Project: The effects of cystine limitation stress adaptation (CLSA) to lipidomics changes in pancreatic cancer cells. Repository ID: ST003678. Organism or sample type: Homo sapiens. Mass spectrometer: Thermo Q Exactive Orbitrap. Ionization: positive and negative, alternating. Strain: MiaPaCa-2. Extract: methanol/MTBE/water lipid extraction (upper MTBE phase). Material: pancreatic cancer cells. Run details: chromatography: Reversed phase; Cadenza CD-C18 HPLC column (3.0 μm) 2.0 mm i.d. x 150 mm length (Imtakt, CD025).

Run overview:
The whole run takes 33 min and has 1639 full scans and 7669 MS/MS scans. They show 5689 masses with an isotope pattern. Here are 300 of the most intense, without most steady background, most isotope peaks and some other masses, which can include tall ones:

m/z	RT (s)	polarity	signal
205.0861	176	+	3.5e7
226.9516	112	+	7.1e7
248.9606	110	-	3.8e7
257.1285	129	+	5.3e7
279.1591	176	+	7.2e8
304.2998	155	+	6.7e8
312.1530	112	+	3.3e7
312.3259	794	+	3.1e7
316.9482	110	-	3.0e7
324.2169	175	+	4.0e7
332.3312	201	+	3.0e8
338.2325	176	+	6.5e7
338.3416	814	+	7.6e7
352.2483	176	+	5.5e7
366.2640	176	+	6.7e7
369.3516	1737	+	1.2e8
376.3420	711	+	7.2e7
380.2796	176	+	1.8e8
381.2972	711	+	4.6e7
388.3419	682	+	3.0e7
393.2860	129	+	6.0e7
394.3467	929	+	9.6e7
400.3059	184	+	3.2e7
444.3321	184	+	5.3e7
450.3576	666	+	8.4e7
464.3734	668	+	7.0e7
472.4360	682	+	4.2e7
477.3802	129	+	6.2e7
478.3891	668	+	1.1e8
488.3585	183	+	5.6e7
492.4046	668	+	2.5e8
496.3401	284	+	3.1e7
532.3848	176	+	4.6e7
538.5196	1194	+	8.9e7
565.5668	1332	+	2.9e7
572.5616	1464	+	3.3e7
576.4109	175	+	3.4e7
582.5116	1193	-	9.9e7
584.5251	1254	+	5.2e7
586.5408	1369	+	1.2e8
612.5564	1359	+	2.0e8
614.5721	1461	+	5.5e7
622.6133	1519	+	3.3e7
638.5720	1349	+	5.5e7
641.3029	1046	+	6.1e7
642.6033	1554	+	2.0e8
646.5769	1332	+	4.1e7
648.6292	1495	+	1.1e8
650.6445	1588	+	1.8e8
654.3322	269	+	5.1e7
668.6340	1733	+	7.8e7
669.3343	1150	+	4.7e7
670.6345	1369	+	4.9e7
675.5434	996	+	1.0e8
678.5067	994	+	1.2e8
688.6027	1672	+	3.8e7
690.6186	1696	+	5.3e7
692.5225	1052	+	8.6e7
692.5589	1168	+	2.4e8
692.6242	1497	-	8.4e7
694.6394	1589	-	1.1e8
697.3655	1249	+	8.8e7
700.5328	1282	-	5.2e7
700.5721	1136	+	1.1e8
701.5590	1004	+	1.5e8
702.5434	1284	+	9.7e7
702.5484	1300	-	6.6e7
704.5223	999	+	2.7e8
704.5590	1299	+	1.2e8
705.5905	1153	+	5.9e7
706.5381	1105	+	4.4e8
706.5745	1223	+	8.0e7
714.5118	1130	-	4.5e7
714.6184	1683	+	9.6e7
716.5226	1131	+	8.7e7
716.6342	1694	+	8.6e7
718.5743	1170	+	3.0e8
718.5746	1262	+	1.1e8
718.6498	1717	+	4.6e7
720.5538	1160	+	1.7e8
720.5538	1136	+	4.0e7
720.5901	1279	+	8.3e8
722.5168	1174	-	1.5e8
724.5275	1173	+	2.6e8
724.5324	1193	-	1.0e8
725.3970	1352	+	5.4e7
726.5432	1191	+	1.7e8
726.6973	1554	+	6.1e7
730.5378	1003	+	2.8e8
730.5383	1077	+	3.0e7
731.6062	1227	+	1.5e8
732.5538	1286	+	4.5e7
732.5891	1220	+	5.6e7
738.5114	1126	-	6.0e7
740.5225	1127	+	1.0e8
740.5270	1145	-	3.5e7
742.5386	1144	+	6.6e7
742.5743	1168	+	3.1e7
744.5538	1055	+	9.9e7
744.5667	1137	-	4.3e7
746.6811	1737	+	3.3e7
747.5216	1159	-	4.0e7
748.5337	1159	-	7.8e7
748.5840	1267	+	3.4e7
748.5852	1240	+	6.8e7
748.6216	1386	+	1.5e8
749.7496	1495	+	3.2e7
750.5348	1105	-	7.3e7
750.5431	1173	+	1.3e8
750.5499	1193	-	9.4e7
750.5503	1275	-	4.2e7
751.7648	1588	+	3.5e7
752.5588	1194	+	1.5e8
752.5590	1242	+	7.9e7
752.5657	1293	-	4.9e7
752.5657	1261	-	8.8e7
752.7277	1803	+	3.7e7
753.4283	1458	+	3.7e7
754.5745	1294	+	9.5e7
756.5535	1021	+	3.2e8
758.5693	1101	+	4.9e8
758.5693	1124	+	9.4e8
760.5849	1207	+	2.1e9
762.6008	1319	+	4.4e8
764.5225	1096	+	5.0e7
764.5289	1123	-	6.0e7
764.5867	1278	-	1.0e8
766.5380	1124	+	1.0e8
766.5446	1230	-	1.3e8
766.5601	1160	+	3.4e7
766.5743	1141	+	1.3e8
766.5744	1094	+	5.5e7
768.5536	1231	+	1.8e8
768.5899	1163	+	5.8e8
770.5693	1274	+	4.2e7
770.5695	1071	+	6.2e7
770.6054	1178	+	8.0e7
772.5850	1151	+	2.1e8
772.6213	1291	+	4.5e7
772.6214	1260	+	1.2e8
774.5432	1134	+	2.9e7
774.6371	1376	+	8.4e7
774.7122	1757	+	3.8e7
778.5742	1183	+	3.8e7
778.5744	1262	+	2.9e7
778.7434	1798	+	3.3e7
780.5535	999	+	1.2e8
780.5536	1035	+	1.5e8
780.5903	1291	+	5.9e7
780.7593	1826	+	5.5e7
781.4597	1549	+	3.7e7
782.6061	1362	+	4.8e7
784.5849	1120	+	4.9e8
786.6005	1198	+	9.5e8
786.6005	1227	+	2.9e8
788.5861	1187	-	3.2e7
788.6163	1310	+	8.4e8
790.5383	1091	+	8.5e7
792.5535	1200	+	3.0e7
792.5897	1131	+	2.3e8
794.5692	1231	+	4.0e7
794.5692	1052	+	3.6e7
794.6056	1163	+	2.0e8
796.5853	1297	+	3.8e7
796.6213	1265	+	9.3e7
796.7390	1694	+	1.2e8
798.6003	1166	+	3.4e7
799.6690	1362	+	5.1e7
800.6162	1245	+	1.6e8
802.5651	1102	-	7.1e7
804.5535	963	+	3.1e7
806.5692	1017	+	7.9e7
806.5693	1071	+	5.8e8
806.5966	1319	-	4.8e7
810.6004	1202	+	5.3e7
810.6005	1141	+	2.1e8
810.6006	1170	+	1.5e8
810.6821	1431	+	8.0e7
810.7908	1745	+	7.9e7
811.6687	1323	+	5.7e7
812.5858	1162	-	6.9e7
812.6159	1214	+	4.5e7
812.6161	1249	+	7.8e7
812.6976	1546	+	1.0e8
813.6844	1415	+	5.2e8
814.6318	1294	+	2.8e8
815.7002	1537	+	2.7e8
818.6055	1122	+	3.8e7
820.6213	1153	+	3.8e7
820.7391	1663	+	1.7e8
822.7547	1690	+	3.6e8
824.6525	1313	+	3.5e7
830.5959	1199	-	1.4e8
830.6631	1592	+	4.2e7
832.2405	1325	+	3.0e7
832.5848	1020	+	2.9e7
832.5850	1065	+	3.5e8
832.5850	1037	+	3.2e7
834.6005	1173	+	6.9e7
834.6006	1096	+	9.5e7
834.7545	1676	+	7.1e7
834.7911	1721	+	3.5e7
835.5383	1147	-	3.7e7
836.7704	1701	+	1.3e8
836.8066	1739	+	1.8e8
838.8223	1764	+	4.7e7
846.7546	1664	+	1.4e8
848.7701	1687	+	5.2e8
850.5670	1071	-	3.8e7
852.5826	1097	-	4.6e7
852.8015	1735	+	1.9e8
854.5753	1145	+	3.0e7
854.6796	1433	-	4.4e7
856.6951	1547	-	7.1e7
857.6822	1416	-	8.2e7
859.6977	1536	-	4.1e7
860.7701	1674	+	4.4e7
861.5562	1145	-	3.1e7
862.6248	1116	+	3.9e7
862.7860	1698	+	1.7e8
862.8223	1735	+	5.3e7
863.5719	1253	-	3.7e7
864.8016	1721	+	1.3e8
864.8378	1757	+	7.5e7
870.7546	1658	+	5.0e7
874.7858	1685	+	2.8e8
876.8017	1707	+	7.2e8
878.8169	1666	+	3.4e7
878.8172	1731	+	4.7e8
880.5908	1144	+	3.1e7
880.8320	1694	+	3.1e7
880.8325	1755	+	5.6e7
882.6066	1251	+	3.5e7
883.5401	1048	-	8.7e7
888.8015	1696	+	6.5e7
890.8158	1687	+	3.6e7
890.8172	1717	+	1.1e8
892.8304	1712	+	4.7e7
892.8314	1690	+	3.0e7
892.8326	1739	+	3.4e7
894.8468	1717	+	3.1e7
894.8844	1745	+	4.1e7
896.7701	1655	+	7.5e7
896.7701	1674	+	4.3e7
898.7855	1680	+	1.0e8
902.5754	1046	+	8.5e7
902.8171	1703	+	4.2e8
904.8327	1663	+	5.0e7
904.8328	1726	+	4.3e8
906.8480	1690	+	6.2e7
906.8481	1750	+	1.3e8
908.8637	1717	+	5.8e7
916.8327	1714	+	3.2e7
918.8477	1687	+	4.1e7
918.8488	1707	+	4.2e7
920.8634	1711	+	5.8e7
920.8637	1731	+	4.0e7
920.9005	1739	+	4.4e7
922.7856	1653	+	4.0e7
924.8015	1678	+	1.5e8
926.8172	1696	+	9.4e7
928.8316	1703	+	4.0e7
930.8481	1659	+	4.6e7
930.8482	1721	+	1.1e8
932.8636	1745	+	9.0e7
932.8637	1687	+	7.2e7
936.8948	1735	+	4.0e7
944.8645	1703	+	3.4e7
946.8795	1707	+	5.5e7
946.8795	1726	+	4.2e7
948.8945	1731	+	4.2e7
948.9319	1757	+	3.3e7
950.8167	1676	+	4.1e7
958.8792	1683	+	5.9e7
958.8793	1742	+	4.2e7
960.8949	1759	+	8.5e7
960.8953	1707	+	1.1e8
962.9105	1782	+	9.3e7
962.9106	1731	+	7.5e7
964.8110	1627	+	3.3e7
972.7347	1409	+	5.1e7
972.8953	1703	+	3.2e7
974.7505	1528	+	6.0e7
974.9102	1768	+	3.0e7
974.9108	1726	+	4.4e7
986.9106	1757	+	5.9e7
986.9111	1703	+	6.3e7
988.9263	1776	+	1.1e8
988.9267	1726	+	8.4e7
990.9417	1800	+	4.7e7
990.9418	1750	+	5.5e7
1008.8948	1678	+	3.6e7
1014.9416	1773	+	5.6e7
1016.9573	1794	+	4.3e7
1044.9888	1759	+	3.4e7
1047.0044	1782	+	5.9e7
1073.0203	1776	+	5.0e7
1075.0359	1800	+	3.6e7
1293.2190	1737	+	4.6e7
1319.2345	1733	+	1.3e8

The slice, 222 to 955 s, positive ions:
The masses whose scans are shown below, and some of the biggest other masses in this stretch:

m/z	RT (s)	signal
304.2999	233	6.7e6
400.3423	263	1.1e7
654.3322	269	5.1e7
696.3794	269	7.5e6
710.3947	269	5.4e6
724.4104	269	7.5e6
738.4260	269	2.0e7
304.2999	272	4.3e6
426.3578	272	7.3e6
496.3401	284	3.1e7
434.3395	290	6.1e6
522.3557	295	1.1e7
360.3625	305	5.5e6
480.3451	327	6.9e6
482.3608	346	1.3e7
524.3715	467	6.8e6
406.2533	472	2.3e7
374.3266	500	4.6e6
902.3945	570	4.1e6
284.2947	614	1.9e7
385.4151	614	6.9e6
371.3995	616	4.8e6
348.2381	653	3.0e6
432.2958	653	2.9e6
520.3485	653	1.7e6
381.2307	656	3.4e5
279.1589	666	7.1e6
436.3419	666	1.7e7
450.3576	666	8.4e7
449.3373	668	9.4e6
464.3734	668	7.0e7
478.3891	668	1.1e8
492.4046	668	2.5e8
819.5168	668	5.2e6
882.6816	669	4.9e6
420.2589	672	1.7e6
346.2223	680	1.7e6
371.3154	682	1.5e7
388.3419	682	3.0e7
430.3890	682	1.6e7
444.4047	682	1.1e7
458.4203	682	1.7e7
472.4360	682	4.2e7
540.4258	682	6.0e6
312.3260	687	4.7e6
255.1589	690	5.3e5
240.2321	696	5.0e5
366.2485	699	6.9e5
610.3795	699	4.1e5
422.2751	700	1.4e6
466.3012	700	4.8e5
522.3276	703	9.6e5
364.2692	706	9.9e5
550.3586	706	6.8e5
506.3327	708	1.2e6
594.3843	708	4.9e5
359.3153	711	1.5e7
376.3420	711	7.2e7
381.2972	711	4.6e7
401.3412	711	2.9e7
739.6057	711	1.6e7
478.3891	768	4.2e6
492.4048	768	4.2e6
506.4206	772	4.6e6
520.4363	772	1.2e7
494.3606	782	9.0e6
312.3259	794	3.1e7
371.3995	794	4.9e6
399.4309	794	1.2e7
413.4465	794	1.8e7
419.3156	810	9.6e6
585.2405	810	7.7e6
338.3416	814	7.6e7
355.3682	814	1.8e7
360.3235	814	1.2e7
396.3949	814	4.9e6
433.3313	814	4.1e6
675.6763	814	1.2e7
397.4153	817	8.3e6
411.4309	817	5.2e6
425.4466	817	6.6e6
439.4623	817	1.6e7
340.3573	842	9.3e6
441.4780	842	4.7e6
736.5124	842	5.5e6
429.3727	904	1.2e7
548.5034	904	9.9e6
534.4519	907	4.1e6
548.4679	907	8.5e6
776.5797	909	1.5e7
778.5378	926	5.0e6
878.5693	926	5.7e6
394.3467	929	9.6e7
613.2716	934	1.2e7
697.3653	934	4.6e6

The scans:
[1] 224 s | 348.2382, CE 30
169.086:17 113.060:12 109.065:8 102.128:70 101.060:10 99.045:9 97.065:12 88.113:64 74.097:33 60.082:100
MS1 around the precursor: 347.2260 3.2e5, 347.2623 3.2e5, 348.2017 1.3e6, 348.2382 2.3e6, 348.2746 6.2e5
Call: Best ion formula, uncertain: C17H34NO6+. Confidence 0.85.
Peaks:
97.065 = C6H9O+
99.045 = C5H7O2+
101.060 = C5H9O2+
109.065 = C7H9O+
113.060 = C6H9O2+
169.086 = C9H13O3+

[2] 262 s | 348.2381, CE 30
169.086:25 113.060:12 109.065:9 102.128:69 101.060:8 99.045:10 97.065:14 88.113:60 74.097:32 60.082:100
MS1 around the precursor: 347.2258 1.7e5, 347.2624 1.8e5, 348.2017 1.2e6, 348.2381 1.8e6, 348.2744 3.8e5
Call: Best ion formula, uncertain: C17H34NO6+. Confidence 0.85.
Peaks:
97.065 = C6H9O+
99.045 = C5H7O2+
101.060 = C5H9O2+
109.065 = C7H9O+
113.060 = C6H9O2+
169.086 = C9H13O3+

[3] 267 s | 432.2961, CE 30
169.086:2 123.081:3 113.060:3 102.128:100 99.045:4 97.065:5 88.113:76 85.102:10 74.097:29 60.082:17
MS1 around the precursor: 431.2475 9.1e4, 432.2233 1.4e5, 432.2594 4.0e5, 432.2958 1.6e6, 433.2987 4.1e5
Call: Best ion formula, uncertain: C22H42NO7+. Confidence 0.50.
Peaks:
85.102 = C6H13+
97.065 = C6H9O+
99.045 = C5H7O2+

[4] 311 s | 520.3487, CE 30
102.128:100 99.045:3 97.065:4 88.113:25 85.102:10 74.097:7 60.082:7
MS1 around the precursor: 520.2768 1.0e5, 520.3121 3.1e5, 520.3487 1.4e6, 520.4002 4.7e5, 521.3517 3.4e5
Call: Formula candidates: C26H50NO9+ 0.85. If C26H50NO9+: fragment formulas: 102.128 C6H16N+, 88.113 C5H14N+, 85.102 C6H13+, 74.097 C4H12N+, 60.082 C3H10N+. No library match.

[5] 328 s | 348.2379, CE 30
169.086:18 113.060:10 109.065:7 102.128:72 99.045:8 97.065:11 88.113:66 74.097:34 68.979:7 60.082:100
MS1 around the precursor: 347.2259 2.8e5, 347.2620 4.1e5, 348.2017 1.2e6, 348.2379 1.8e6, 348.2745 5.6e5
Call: Best ion formula, uncertain: C17H34NO6+. Confidence 0.85. The spectrum may be mixed.
Peaks:
97.065 = C6H9O+
99.045 = C5H7O2+
109.065 = C7H9O+
113.060 = C6H9O2+
169.086 = C9H13O3+

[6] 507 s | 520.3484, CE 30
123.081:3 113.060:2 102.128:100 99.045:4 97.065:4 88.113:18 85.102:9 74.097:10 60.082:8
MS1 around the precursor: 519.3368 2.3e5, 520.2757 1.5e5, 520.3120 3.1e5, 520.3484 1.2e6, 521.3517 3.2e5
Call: Formula only (level 4): ion C26H50NO9+; adduct uncertain.
Peaks:
85.102 = C6H13+
97.065 = C6H9O+
99.045 = C5H7O2+

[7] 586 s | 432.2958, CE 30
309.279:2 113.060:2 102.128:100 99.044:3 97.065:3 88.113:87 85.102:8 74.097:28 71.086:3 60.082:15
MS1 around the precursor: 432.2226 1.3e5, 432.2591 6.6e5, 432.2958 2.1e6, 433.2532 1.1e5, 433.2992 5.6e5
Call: Best ion formula, uncertain: C22H42NO7+. Confidence 0.50.
Peaks:
85.102 = C6H13+

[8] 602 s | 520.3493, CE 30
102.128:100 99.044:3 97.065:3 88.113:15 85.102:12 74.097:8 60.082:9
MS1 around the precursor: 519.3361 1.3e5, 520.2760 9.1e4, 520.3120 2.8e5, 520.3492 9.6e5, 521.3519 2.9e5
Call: Low-mass fragments fit 102.128 C6H16N+, 88.113 C5H14N+, 85.102 C6H13+, 74.097 C4H12N+, 60.082 C3H10N+. Formula candidates: C26H50NO9+ 0.69. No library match.

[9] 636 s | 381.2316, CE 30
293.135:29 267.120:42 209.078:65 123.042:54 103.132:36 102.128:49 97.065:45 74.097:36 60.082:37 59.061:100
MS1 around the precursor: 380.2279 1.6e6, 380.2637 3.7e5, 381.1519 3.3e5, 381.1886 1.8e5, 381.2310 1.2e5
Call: Low-mass fragments fit 102.128 C6H16N+, 97.065 C6H9O+, 74.097 C4H12N+, 60.082 C3H10N+, 59.061 C2H7N2+. No formula scored well. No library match. The spectrum may be mixed.

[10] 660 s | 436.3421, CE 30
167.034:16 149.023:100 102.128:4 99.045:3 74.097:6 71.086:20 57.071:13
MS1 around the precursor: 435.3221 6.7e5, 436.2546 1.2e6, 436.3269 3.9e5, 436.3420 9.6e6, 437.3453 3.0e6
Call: C26H46NO4+; most likely C26H42O4 as [M+NH4]+. No structure assigned. Confidence 0.92. Likely class: Benzene and substituted derivatives.
Peaks:
57.071 = C4H9+
71.086 = C5H11+
149.023 = C8H5O3+
167.034 = C8H7O4+
Possible structures for C26H42O4 [M+NH4]+ (probability):
11% Dinonyl phthalate, CCCCCCCCCOC(=O)c1ccccc1C(=O)OCCCCCCCCC
5% Octyl decyl phthalate, CCCCCCCCCCOC(=O)c1ccccc1C(=O)OCCCCCCCC
4% 1-O-heptyl 2-O-undecyl benzene-1,2-dicarboxylate, CCCCCCCCCCCOC(=O)c1ccccc1C(=O)OCCCCCCC
3% bis(2-ethylheptyl) benzene-1,2-dicarboxylate, CCCCCC(CC)COC(=O)c1ccccc1C(=O)OCC(CC)CCCCC
77% something else

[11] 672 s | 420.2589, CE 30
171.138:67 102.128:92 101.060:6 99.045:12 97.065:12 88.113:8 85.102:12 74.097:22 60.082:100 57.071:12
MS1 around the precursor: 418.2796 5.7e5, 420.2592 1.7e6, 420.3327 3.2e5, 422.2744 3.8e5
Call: Best ion formula, uncertain: C20H38NO8+. The call may need more than this one scan. Confidence 0.71.
Peaks:
57.071 = C4H9+
85.102 = C6H13+
97.065 = C6H9O+
99.045 = C5H7O2+
101.060 = C5H9O2+
171.138 = C10H19O2+

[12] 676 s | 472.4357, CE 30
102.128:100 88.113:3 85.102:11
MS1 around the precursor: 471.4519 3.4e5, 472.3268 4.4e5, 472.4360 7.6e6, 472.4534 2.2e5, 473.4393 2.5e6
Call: Best ion formula, uncertain: C28H58NO4+. Confidence 0.59.
Peaks:
85.102 = C6H13+
102.128 = C6H16N+

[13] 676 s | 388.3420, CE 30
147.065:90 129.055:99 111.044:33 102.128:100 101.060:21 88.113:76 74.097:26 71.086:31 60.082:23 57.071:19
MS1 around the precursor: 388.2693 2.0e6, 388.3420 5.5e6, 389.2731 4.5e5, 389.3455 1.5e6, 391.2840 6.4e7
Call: Ion formula C22H46NO4+; adduct and structure open. Confidence 1.00. Likely class: Fatty Acyls.
Peaks:
57.071 = C4H9+
71.086 = C5H11+
101.060 = C5H9O2+
111.044 = C6H7O2+
129.055 = C6H9O3+
147.065 = C6H11O4+

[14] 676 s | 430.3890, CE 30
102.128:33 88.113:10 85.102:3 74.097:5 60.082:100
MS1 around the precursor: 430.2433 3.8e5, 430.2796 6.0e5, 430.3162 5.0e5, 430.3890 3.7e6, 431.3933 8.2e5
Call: Best ion formula, uncertain: C25H52NO4+. Confidence 0.73.
Peaks:
60.082 = C3H10N+
74.097 = C4H12N+
88.113 = C5H14N+
102.128 = C6H16N+

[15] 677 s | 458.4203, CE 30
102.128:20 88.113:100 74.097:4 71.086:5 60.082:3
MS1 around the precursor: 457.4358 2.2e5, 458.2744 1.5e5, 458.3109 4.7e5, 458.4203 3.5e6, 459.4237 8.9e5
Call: Best ion formula, uncertain: C27H56NO4+. Confidence 0.71.
Peaks:
71.086 = C5H11+

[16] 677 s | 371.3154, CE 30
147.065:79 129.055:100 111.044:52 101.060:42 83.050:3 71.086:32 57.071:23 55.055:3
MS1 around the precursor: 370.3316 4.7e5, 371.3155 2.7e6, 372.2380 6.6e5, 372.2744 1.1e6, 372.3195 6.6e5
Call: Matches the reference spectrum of Di(2-ethylhexyl) adipate. Formula C22H42O4, ion [M+H]+, structure CCCCC(CC)COC(=O)CCCCC(=O)OCC(CC)CCCC. Belongs to Lipids and lipid-like molecules > Fatty Acyls.
Peaks:
55.055 = C4H7+
57.071 = C4H9+ from *CCCC
71.086 = C5H11+
83.050 = C5H7O+
101.060 = C5H9O2+
111.044 = C6H7O2+
129.055 = C6H9O3+
147.065 = C6H11O4+

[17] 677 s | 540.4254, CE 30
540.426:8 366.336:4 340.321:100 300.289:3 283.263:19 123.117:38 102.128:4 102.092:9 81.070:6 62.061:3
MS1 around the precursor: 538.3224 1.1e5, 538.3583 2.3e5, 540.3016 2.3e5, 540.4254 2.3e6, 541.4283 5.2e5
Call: Ion formula C31H58NO6+; adduct and structure open. Confidence 0.99. Likely class: Fatty Acyls.
Peaks:
81.070 = C6H9+
102.092 = C5H12NO+
123.117 = C9H15+
283.263 = C18H35O2+
340.321 = C21H42NO2+
366.336 = C23H44NO2+
540.426 = C31H58NO6+ (precursor)

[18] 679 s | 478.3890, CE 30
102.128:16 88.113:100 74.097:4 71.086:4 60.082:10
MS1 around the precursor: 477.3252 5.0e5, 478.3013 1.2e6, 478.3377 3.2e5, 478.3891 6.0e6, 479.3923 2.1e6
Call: Best ion formula, uncertain: C29H52NO4+. Confidence 0.84.
Peaks:
60.082 = C3H10N+
71.086 = C5H11+
88.113 = C5H14N+
102.128 = C6H16N+

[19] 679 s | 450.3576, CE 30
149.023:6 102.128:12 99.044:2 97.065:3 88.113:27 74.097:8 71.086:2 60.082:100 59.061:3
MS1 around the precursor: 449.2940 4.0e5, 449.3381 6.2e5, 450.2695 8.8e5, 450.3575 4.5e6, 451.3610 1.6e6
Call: Best ion formula, uncertain: C27H48NO4+. Confidence 0.56.
Peaks:
60.082 = C3H10N+
74.097 = C4H12N+
88.113 = C5H14N+
102.128 = C6H16N+
149.023 = C8H5O3+

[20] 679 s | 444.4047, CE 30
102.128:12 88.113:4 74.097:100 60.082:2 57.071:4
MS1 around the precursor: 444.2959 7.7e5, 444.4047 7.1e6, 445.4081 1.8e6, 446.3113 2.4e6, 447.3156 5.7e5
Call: Best ion formula, uncertain: C26H54NO4+. Confidence 0.73.

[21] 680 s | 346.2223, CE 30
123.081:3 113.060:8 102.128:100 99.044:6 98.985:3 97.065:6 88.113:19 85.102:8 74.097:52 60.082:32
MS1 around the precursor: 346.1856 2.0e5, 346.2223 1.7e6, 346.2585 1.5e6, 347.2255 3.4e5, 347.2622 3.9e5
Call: Best ion formula, uncertain: C17H32NO6+. Confidence 0.89. The spectrum may be mixed.
Peaks:
85.102 = C6H13+
97.065 = C6H9O+
99.044 = C5H7O2+
113.060 = C6H9O2+

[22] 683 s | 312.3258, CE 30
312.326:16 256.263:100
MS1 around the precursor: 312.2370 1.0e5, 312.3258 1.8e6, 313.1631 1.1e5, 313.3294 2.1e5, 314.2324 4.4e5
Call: Ion formula C20H42NO+; adduct and structure open. Confidence 0.99.
Peaks:
256.263 = C16H34NO+ (C4H8 lost)
312.326 = C20H42NO+ (precursor)

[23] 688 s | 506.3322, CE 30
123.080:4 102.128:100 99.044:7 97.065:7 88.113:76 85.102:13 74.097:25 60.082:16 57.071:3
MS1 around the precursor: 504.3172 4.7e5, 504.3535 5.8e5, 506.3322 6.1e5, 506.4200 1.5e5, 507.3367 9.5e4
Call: Formula candidates: C25H48NO9+ 0.83. If C25H48NO9+: fragment formulas: 123.080 C8H11O+, 99.044 C5H7O2+, 97.065 C6H9O+, 85.102 C6H13+. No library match.

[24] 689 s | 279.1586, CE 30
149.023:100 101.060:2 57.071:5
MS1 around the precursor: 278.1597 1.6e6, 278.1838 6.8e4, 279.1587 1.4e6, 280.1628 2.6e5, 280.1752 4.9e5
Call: C16H23O4+; most likely C16H22O4 as [M+H]+. No structure assigned. Confidence 0.99. Likely class: Benzene and substituted derivatives.
Peaks:
57.071 = C4H9+
149.023 = C8H5O3+

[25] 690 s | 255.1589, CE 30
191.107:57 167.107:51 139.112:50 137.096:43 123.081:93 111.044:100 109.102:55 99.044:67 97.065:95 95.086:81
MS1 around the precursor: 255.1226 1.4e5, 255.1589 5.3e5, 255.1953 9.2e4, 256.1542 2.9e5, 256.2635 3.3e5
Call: C14H23O4+; most likely C14H22O4 as [M+H]+. No structure assigned. Confidence 0.78.
Peaks:
95.086 = C7H11+
97.065 = C6H9O+
99.044 = C5H7O2+
109.102 = C8H13+
111.044 = C6H7O2+
123.081 = C8H11O+
137.096 = C9H13O+
139.112 = C9H15O+
167.107 = C10H15O2+ (C4H8O2 lost)
191.107 = C12H15O2+

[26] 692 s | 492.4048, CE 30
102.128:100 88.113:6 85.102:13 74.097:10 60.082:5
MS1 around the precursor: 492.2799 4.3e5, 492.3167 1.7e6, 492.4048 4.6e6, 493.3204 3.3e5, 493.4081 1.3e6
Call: Best ion formula, uncertain: C30H54NO4+. Confidence 0.81.
Peaks:
85.102 = C6H13+

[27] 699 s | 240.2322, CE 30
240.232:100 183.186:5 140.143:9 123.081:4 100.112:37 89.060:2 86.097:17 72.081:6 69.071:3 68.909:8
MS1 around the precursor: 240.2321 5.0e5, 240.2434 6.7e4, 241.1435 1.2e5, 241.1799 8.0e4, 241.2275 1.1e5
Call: C15H30NO+; most likely C15H29NO as [M+H]+. No structure assigned. Confidence 0.75.
Peaks:
69.071 = C5H9+
72.081 = C4H10N+
86.097 = C5H12N+
100.112 = C6H14N+
123.081 = C8H11O+
140.143 = C9H18N+
240.232 = C15H30NO+ (precursor)

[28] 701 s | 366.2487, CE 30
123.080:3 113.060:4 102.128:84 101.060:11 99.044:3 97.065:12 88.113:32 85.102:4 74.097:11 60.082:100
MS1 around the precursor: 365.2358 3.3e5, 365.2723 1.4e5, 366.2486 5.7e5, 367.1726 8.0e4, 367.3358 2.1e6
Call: Best ion formula, uncertain: C17H36NO7+. Confidence 0.79.
Peaks:
85.102 = C6H13+
97.065 = C6H9O+
101.060 = C5H9O2+
113.060 = C6H9O2+

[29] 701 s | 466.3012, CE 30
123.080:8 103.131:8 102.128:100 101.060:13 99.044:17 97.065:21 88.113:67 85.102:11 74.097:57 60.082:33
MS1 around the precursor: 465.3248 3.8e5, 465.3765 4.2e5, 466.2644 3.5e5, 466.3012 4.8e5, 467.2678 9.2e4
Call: Formula candidates: C22H44NO9+ 0.74. If C22H44NO9+: peaks explained: 123.080 C8H11O+, 101.060 C5H9O2+, 99.044 C5H7O2+, 97.065 C6H9O+, 85.102 C6H13+. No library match.

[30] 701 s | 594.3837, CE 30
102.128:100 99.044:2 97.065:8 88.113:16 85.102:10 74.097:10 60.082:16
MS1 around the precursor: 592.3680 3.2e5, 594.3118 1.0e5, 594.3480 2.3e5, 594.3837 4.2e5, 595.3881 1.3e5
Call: Low-mass fragments fit 102.128 C6H16N+, 97.065 C6H9O+, 88.113 C5H14N+, 85.102 C6H13+, 74.097 C4H12N+, 60.082 C3H10N+. No formula scored well. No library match.

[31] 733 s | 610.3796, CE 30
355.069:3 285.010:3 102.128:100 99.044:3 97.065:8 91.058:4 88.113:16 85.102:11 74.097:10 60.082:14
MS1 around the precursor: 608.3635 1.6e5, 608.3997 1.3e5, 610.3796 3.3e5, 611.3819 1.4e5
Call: Formula candidates: C29H56NO12+ 0.73. If C29H56NO12+: assigned product ions: 97.065 C6H9O+, 85.102 C6H13+. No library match.

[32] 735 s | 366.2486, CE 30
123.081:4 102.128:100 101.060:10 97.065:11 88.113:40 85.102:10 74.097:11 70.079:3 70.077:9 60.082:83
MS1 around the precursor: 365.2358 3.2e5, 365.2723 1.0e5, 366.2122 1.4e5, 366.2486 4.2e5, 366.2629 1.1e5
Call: Best ion formula, uncertain: C17H36NO7+. Confidence 0.79.
Peaks:
85.102 = C6H13+
97.065 = C6H9O+
101.060 = C5H9O2+
123.081 = C8H11O+

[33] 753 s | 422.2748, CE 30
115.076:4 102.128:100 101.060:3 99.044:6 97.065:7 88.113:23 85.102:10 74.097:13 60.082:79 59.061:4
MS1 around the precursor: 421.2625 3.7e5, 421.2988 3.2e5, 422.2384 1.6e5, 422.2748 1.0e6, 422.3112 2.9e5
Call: The ion is best explained as C20H40NO8+.
Peaks:
85.102 = C6H13+
97.065 = C6H9O+
99.044 = C5H7O2+

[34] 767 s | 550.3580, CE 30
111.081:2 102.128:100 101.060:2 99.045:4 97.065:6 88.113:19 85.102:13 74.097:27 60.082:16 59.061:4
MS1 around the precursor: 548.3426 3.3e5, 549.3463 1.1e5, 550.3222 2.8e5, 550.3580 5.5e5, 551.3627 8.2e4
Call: Formula candidates: C27H52NO10+ 0.71. If C27H52NO10+: assigned ions: 99.045 C5H7O2+, 97.065 C6H9O+, 85.102 C6H13+. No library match.

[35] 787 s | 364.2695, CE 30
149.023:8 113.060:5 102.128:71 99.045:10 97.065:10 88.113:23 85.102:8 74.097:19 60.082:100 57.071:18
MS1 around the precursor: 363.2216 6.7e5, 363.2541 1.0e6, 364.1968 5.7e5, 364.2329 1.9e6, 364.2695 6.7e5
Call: Best ion formula, uncertain: C18H38NO6+. Confidence 0.88. The spectrum may be mixed.
Peaks:
57.071 = C4H9+
85.102 = C6H13+
97.065 = C6H9O+
99.045 = C5H7O2+
113.060 = C6H9O2+

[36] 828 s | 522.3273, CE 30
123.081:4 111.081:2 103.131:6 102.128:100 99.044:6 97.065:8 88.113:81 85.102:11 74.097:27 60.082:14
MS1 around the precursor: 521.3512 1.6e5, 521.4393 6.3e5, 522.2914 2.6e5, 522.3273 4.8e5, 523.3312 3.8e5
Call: Low-mass fragments fit 102.128 C6H16N+, 99.044 C5H7O2+, 97.065 C6H9O+, 88.113 C5H14N+, 85.102 C6H13+, 74.097 C4H12N+, 60.082 C3H10N+. No formula scored well. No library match.

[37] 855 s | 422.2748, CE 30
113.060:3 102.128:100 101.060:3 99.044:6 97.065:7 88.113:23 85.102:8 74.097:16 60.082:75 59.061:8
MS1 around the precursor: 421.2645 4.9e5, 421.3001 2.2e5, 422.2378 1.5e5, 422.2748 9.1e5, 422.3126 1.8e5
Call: The ion is best explained as C20H40NO8+.
Peaks:
85.102 = C6H13+
97.065 = C6H9O+
99.044 = C5H7O2+

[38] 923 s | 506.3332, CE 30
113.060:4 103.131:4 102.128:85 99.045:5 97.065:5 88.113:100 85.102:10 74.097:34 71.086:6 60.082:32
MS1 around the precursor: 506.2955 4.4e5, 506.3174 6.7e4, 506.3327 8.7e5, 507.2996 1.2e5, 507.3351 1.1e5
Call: Formula candidates: C25H48NO9+ 0.79. If C25H48NO9+: fragment formulas: 99.045 C5H7O2+, 97.065 C6H9O+, 85.102 C6H13+, 71.086 C5H11+. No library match.

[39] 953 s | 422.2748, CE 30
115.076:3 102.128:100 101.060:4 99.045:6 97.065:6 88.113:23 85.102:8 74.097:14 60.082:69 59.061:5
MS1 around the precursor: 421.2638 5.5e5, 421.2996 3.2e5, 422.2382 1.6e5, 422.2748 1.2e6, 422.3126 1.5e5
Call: Formula candidates: C20H40NO8+ 0.88. If C20H40NO8+: assigned product ions: 99.045 C5H7O2+, 97.065 C6H9O+, 85.102 C6H13+. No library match.

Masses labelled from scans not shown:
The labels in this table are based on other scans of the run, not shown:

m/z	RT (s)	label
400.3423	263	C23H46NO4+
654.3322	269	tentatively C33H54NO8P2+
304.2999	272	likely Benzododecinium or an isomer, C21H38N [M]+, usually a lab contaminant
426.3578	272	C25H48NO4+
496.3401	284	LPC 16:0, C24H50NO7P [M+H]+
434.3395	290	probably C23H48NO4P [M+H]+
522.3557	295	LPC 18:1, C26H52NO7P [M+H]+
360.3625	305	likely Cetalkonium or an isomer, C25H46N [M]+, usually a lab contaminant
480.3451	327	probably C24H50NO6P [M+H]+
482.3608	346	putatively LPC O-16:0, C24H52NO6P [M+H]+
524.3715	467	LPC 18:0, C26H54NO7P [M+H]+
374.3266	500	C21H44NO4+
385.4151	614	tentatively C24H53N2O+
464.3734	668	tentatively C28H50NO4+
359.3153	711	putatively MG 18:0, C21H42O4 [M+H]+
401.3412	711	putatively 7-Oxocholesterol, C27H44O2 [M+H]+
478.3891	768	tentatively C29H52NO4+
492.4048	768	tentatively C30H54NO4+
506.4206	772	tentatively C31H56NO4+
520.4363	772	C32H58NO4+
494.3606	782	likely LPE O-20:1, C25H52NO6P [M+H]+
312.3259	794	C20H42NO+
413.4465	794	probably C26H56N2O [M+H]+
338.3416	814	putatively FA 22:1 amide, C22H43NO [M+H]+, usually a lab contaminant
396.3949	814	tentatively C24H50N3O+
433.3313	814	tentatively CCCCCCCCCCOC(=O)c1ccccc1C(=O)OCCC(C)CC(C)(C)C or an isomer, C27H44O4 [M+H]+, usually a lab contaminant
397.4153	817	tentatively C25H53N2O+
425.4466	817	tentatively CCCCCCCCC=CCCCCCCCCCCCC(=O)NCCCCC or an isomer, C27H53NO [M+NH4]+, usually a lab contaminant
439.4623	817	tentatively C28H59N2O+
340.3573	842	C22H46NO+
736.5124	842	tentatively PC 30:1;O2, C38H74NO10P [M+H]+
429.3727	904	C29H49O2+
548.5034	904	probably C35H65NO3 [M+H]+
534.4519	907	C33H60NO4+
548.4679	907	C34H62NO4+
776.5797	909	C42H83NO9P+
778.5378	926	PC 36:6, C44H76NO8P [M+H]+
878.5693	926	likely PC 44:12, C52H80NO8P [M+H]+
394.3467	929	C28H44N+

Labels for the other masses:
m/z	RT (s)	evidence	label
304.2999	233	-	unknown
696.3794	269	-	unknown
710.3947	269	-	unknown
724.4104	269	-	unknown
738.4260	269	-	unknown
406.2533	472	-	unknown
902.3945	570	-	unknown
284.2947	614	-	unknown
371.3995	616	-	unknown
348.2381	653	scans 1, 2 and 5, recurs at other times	tentatively C17H34NO6+ (perhaps background, or a peak's tail)
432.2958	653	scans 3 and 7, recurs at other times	tentatively C22H42NO7+ (perhaps background, or a peak's tail)
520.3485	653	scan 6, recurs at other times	C26H50NO9+ (perhaps background, or a peak's tail)
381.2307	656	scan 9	unknown
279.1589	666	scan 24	probably C16H22O4 [M+H]+
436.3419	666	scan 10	probably C26H42O4 [M+NH4]+
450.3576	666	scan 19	tentatively C27H48NO4+
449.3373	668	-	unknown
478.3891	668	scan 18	tentatively C29H52NO4+
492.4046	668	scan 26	tentatively C30H54NO4+
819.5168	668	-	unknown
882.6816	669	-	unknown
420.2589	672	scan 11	tentatively C20H38NO8+
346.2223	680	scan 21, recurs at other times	tentatively C17H32NO6+ (the spectrum may be mixed) (perhaps background, or a peak's tail)
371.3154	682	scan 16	putatively Di(2-ethylhexyl) adipate, C22H42O4 [M+H]+, usually a lab contaminant
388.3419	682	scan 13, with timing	probably [M+NH4]+ of the molecule that gives 371.3154 (putatively Di(2-ethylhexyl) adipate), usually a lab contaminant
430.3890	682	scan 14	tentatively C25H52NO4+
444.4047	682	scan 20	tentatively C26H54NO4+
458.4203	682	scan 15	tentatively C27H56NO4+
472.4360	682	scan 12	tentatively C28H58NO4+
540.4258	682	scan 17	C31H58NO6+
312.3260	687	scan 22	C20H42NO+
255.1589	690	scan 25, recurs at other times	probably C14H22O4 [M+H]+ (perhaps background, or a peak's tail)
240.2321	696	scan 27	probably C15H29NO [M+H]+
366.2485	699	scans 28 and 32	tentatively C17H36NO7+
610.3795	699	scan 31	unknown
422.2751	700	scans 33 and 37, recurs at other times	C20H40NO8+ (perhaps background, or a peak's tail)
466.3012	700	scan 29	unknown
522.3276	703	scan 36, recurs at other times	unknown (perhaps background, or a peak's tail)
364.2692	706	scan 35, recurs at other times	tentatively C18H38NO6+ (the spectrum may be mixed) (perhaps background, or a peak's tail)
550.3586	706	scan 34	unknown
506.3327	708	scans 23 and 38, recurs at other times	unknown (perhaps background, or a peak's tail)
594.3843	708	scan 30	unknown
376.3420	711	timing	probably [M+NH4]+ of the molecule that gives 359.3153 (putatively MG 18:0)
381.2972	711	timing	probably [M+Na]+ of the molecule that gives 359.3153 (putatively MG 18:0)
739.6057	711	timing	probably [2M+Na]+ of the molecule that gives 359.3153 (putatively MG 18:0)
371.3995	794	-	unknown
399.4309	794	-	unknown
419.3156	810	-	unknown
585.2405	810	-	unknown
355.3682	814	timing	probably [M+NH4]+ of the molecule that gives 338.3416 (putatively FA 22:1 amide), usually a lab contaminant
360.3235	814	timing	probably [M+Na]+ of the molecule that gives 338.3416 (putatively FA 22:1 amide), usually a lab contaminant
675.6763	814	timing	probably [2M+H]+ of the molecule that gives 338.3416 (putatively FA 22:1 amide), usually a lab contaminant
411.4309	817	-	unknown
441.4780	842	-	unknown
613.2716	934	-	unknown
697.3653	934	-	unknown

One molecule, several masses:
- At 682 s, 2 masses probably come from one molecule, putatively Di(2-ethylhexyl) adipate (C22H42O4), usually a lab contaminant: 371.3154 [M+H]+ and 388.3419 [M+NH4]+.
- At 711 s, 4 masses probably come from one molecule, putatively MG 18:0 (C21H42O4): 359.3153 [M+H]+, 381.2972 [M+Na]+, 376.3420 [M+NH4]+ and 739.6057 [2M+Na]+.
- At 814 s, 4 masses probably come from one molecule, putatively FA 22:1 amide (C22H43NO), usually a lab contaminant: 338.3416 [M+H]+, 360.3235 [M+Na]+, 355.3682 [M+NH4]+ and 675.6763 [2M+H]+.